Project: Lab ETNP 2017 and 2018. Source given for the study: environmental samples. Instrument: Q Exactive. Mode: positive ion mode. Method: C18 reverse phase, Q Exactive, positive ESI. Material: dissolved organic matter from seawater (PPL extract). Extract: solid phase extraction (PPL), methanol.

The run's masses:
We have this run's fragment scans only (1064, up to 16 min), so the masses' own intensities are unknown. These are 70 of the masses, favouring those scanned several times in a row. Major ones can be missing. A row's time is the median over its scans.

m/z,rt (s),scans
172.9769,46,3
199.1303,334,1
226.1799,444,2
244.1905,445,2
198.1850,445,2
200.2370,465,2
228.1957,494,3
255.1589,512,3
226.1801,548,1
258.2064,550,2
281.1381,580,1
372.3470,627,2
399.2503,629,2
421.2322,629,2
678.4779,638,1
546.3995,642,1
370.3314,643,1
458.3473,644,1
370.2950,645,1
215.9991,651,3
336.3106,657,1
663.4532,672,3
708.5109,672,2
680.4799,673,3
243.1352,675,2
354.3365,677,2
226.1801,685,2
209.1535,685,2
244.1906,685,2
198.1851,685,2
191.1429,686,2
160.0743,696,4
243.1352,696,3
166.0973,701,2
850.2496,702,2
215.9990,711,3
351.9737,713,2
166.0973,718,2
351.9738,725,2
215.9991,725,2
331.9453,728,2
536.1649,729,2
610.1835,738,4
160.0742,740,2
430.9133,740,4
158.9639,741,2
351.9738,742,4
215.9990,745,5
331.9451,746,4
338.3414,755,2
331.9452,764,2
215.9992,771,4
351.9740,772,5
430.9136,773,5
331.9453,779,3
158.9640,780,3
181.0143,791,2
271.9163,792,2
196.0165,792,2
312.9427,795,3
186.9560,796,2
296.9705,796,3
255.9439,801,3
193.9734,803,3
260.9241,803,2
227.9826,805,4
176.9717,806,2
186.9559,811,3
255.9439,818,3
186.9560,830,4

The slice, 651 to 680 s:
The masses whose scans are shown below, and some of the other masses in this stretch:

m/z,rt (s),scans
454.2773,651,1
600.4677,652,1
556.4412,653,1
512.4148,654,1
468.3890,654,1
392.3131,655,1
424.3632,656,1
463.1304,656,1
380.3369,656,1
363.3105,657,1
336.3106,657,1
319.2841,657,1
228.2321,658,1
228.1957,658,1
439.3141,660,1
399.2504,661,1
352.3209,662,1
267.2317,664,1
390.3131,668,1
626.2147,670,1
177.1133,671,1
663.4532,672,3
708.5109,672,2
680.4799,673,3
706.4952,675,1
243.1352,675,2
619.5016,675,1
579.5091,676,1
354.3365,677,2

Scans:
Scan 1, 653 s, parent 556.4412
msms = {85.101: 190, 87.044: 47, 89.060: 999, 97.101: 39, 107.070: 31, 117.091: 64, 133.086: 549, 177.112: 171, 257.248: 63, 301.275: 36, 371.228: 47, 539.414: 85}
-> [M+NH4]+ of C28H58O9; a weak lead is Octaethylene glycol monododecyl ether, CCCCCCCCCCCCOCCOCCOCCOCCOCCOCCOCCOCCO or something close to it. Estimated probability 0.58. Likely class: Organooxygen compounds.
Peak assignments: 85.101 C6H13+; 87.044 C4H7O2+; 89.060 C4H9O2+; 117.091 C6H13O2+; 133.086 C6H13O3+; 177.112 C8H17O4+; 257.248 C16H33O2+; 371.228 C16H35O9+; 539.414 C28H59O9+ (loss of NH3)

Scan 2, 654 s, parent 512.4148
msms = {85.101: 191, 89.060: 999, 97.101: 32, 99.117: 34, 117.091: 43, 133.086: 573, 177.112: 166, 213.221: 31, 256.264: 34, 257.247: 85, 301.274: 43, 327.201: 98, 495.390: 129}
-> [M+NH4]+ of C26H54O8; probably Dodecylheptaglycol, CCCCCCCCCCCCOCCOCCOCCOCCOCCOCCOCCO or a near isomer. Estimated probability 0.70.
Peak assignments: 85.101 C6H13+; 89.060 C4H9O2+; 117.091 C6H13O2+; 133.086 C6H13O3+; 177.112 C8H17O4+; 257.247 C16H33O2+; 327.201 C14H31O8+; 495.390 C26H55O8+ (loss of NH3)

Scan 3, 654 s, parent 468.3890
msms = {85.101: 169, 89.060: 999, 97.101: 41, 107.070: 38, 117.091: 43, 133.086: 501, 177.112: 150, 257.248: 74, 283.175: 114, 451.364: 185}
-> C24H54NO7+; most likely C24H50O7 as [M+NH4]+. No structure assigned. Estimated probability 0.82. Likely class: Organooxygen compounds.
Peak assignments: 85.101 C6H13+; 97.101 C7H13+; 117.091 C6H13O2+; 257.248 C16H33O2+; 283.175 C12H27O7+; 451.364 C24H51O7+ (loss of NH3)
Ranked candidates for C24H50O7 [M+NH4]+: Hexaethylene glycol monododecyl ether, CCCCCCCCCCCCOCCOCCOCCOCCOCCOCCO: 0.38; CCCCCCCCCCC(C)OCCOCCOCCOCCOCCOCCO (in silico): 0.05; none of these: 0.57

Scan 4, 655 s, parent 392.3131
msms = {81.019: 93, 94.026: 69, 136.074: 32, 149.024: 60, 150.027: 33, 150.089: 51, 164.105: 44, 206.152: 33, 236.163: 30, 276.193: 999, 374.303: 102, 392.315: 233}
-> C22H43NNaO3+; most likely C22H43NO3 as [M+Na]+. No structure assigned. Estimated probability 0.77.
Peak assignments: 94.026 C3H5NNaO+; 150.089 C7H13NNaO+; 164.105 C8H15NNaO+; 276.193 C15H27NNaO2+; 374.303 C22H41NNaO2+ (loss of H2O); 392.315 precursor

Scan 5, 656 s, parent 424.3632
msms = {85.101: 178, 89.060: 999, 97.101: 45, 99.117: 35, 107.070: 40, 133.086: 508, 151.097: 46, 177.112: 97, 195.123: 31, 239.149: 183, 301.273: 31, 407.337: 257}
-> [M+NH4]+ of C22H46O6; probably Laureth-5, CCCCCCCCCCCCOCCOCCOCCOCCOCCO or a near isomer. Estimated probability 0.82.
Peak assignments: 85.101 C6H13+; 97.101 C7H13+; 107.070 C4H11O3+; 151.097 C6H15O4+; 239.149 C10H23O6+; 407.337 C22H47O6+ (loss of NH3)

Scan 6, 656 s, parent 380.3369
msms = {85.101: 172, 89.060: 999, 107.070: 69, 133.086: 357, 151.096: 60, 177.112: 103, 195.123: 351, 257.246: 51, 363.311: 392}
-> [M+NH4]+ of C20H42O5; probably 3,6,9,12-Tetraoxatetracosan-1-ol, CCCCCCCCCCCCOCCOCCOCCOCCO or a near isomer. Estimated probability 0.83. Likely class: Organooxygen compounds.
Peak assignments: 85.101 C6H13+; 107.070 C4H11O3+; 151.096 C6H15O4+; 195.123 C8H19O5+; 363.311 C20H43O5+ (loss of NH3)

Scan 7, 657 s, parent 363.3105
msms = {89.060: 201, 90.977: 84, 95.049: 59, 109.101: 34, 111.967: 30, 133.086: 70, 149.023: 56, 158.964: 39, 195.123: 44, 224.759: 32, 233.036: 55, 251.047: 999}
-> Elutes with scan 6, and together they fit one molecule, C20H42O5, as [M+NH4]+ there and [M+H]+ here. That would make the ion C20H43O5+.

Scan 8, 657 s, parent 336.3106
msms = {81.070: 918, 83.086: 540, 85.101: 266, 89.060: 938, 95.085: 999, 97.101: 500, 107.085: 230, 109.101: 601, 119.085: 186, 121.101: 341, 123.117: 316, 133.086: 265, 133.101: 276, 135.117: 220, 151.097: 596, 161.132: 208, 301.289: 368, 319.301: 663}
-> [M+NH4]+ of C18H38O4; probably Triethylene Glycol Monododecyl Ether, CCCCCCCCCCCCOCCOCCOCCO or a near isomer. Estimated probability 0.76.
Peak assignments: 81.070 C6H9+; 83.086 C6H11+; 85.101 C6H13+; 95.085 C7H11+; 97.101 C7H13+; 107.085 C8H11+; 109.101 C8H13+; 119.085 C9H11+; 121.101 C9H13+; 123.117 C9H15+; 133.101 C10H13+; 135.117 C10H15+; 151.097 C6H15O4+; 161.132 C12H17+

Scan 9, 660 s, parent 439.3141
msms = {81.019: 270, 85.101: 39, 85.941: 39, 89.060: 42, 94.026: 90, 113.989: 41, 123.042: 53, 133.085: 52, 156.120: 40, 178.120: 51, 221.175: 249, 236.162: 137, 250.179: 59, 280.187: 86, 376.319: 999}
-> Small ions: 133.085 C6H13O3+. Candidate ion formulas, none certain: C22H44N2NaO5+, score 0.09. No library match.

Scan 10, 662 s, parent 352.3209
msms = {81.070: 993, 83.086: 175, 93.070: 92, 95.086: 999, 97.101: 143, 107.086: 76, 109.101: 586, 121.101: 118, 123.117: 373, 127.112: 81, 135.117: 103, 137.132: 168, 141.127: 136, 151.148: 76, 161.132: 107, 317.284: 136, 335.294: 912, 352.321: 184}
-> Tentatively the lipid FA 22:3 (C22H38O2, [M+NH4]+). Estimated probability 0.55.
Peak assignments: 81.070 C6H9+; 83.086 C6H11+; 93.070 C7H9+; 95.086 C7H11+; 97.101 C7H13+; 107.086 C8H11+; 109.101 C8H13+; 121.101 C9H13+; 123.117 C9H15+; 127.112 C8H15O+; 135.117 C10H15+; 137.132 C10H17+; 141.127 C9H17O+; 151.148 C11H19+; 161.132 C12H17+; 317.284 C22H37O+ (loss of H2O + NH3); 335.294 C22H39O2+ (loss of NH3); 352.321 precursor

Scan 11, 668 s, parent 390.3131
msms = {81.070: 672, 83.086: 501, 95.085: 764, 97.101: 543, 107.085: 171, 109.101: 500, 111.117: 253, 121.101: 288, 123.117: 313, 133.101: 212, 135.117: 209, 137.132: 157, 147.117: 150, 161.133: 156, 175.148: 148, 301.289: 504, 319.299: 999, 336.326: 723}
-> Small ions: 161.133 C12H17+, 147.117 C11H15+, 137.132 C10H17+, 135.117 C10H15+, 133.101 C10H13+, 123.117 C9H15+, 121.101 C9H13+, 111.117 C8H15+, 109.101 C8H13+, 107.085 C8H11+, 97.101 C7H13+, 95.085 C7H11+, 83.086 C6H11+, 81.070 C6H9+. Formula: undetermined. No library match.

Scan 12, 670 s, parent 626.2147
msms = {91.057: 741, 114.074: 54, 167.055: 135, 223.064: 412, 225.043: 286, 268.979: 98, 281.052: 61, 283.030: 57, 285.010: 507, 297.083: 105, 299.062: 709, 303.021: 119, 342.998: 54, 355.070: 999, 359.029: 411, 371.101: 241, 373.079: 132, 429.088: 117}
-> Reads as siloxane background ion. Estimated probability 0.95.

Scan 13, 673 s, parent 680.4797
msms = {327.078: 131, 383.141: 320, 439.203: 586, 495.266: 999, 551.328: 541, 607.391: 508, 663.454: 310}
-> Likely Tris(2,4-di-tert-butylphenyl)phosphate, CC(C)(C)c1ccc(OP(=O)(Oc2ccc(C(C)(C)C)cc2C(C)(C)C)Oc2ccc(C(C)(C)C)cc2C(C)(C)C)c(C(C)(C)C)c1 (C42H63O4P, [M+NH4]+). Estimated probability 0.84. Likely class: Organic phosphoric acids and derivatives.
Peak assignments: 327.078 C18H16O4P+; 383.141 C22H24O4P+; 439.203 C26H32O4P+; 495.266 C30H40O4P+; 551.328 C34H48O4P+; 607.391 C38H56O4P+ (loss of C4H11N); 663.454 C42H64O4P+ (loss of NH3)
Ranked candidates for C42H63O4P [M+NH4]+: Tris(2,4-di-tert-butylphenyl)phosphate, CC(C)(C)c1ccc(OP(=O)(Oc2ccc(C(C)(C)C)cc2C(C)(C)C)Oc2ccc(C(C)(C)C)cc2C(C)(C)C)c(C(C)(C)C)c1: 0.84; none of these: 0.16

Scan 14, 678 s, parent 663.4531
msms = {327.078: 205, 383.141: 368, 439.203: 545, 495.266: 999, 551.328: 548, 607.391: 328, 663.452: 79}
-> Comes out with scan 13, and together they fit one molecule, C42H63O4P, as [M+NH4]+ there and [M+H]+ here. C42H63O4P, seen as [M+H]+. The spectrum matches Tris(2,4-di-tert-butylphenyl)phosphate, CC(C)(C)c1ccc(OP(=O)(Oc2ccc(C(C)(C)C)cc2C(C)(C)C)Oc2ccc(C(C)(C)C)cc2C(C)(C)C)c(C(C)(C)C)c1 (MSI level 2).
Peak assignments: 383.141 C22H24O4P+; 439.203 C26H32O4P+; 495.266 C30H40O4P+; 551.328 C34H48O4P+; 607.391 C38H56O4P+ (loss of C4H8); 663.452 precursor

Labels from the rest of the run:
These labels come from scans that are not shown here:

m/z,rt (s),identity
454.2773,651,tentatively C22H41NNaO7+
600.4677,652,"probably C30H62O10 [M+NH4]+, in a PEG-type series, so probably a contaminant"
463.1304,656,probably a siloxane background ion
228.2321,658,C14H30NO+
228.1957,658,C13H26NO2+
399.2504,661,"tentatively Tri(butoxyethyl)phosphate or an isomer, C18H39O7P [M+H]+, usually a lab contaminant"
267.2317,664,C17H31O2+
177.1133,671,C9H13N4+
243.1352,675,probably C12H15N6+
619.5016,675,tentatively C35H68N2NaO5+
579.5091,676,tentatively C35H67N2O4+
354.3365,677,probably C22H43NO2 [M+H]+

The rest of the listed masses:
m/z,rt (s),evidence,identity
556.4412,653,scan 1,"tentatively Octaethylene glycol monododecyl ether or an isomer, C28H58O9 [M+NH4]+, usually a lab contaminant"
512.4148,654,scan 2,"likely Dodecylheptaglycol or an isomer, C26H54O8 [M+NH4]+, usually a lab contaminant"
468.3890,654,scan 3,"probably C24H50O7 [M+NH4]+, in a PEG-type series, so probably a contaminant"
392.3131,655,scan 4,probably C22H43NO3 [M+Na]+
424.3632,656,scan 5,"likely Laureth-5 or an isomer, C22H46O6 [M+NH4]+, usually a lab contaminant"
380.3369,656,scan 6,"likely 3,6,9,12-Tetraoxatetracosan-1-ol or an isomer, C20H42O5 [M+NH4]+, usually a lab contaminant"
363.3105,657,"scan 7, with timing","probably [M+H]+ of the molecule that gives 380.3369 (likely 3,6,9,12-Tetraoxatetracosan-1-ol or an isomer), usually a lab contaminant"
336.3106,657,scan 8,"likely Triethylene Glycol Monododecyl Ether or an isomer, C18H38O4 [M+NH4]+, usually a lab contaminant"
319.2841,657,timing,"probably [M+H]+ of the molecule that gives 336.3106 (likely Triethylene Glycol Monododecyl Ether or an isomer), usually a lab contaminant"
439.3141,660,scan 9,unlabelled
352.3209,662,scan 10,"tentatively FA 22:3, C22H38O2 [M+NH4]+"
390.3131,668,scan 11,unlabelled
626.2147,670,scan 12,probably a siloxane background ion
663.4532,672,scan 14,"putatively Tris(2,4-di-tert-butylphenyl)phosphate, C42H63O4P [M+H]+, usually a lab contaminant"
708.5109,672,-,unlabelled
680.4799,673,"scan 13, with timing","probably [M+NH4]+ of the molecule that gives 663.4532 (putatively Tris(2,4-di-tert-butylphenyl)phosphate), usually a lab contaminant"
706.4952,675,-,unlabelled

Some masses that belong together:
- At 656 s, 2 masses probably come from one molecule, likely 3,6,9,12-Tetraoxatetracosan-1-ol or an isomer (C20H42O5), usually a lab contaminant: 380.3369 [M+NH4]+ and 363.3105 [M+H]+.
- At 657 s, 2 masses probably come from one molecule, likely Triethylene Glycol Monododecyl Ether or an isomer (C18H38O4), usually a lab contaminant: 336.3106 [M+NH4]+ and 319.2841 [M+H]+.
- At 672 s, 2 masses probably come from one molecule, putatively Tris(2,4-di-tert-butylphenyl)phosphate (C42H63O4P), usually a lab contaminant: 663.4532 [M+H]+ and 680.4799 [M+NH4]+.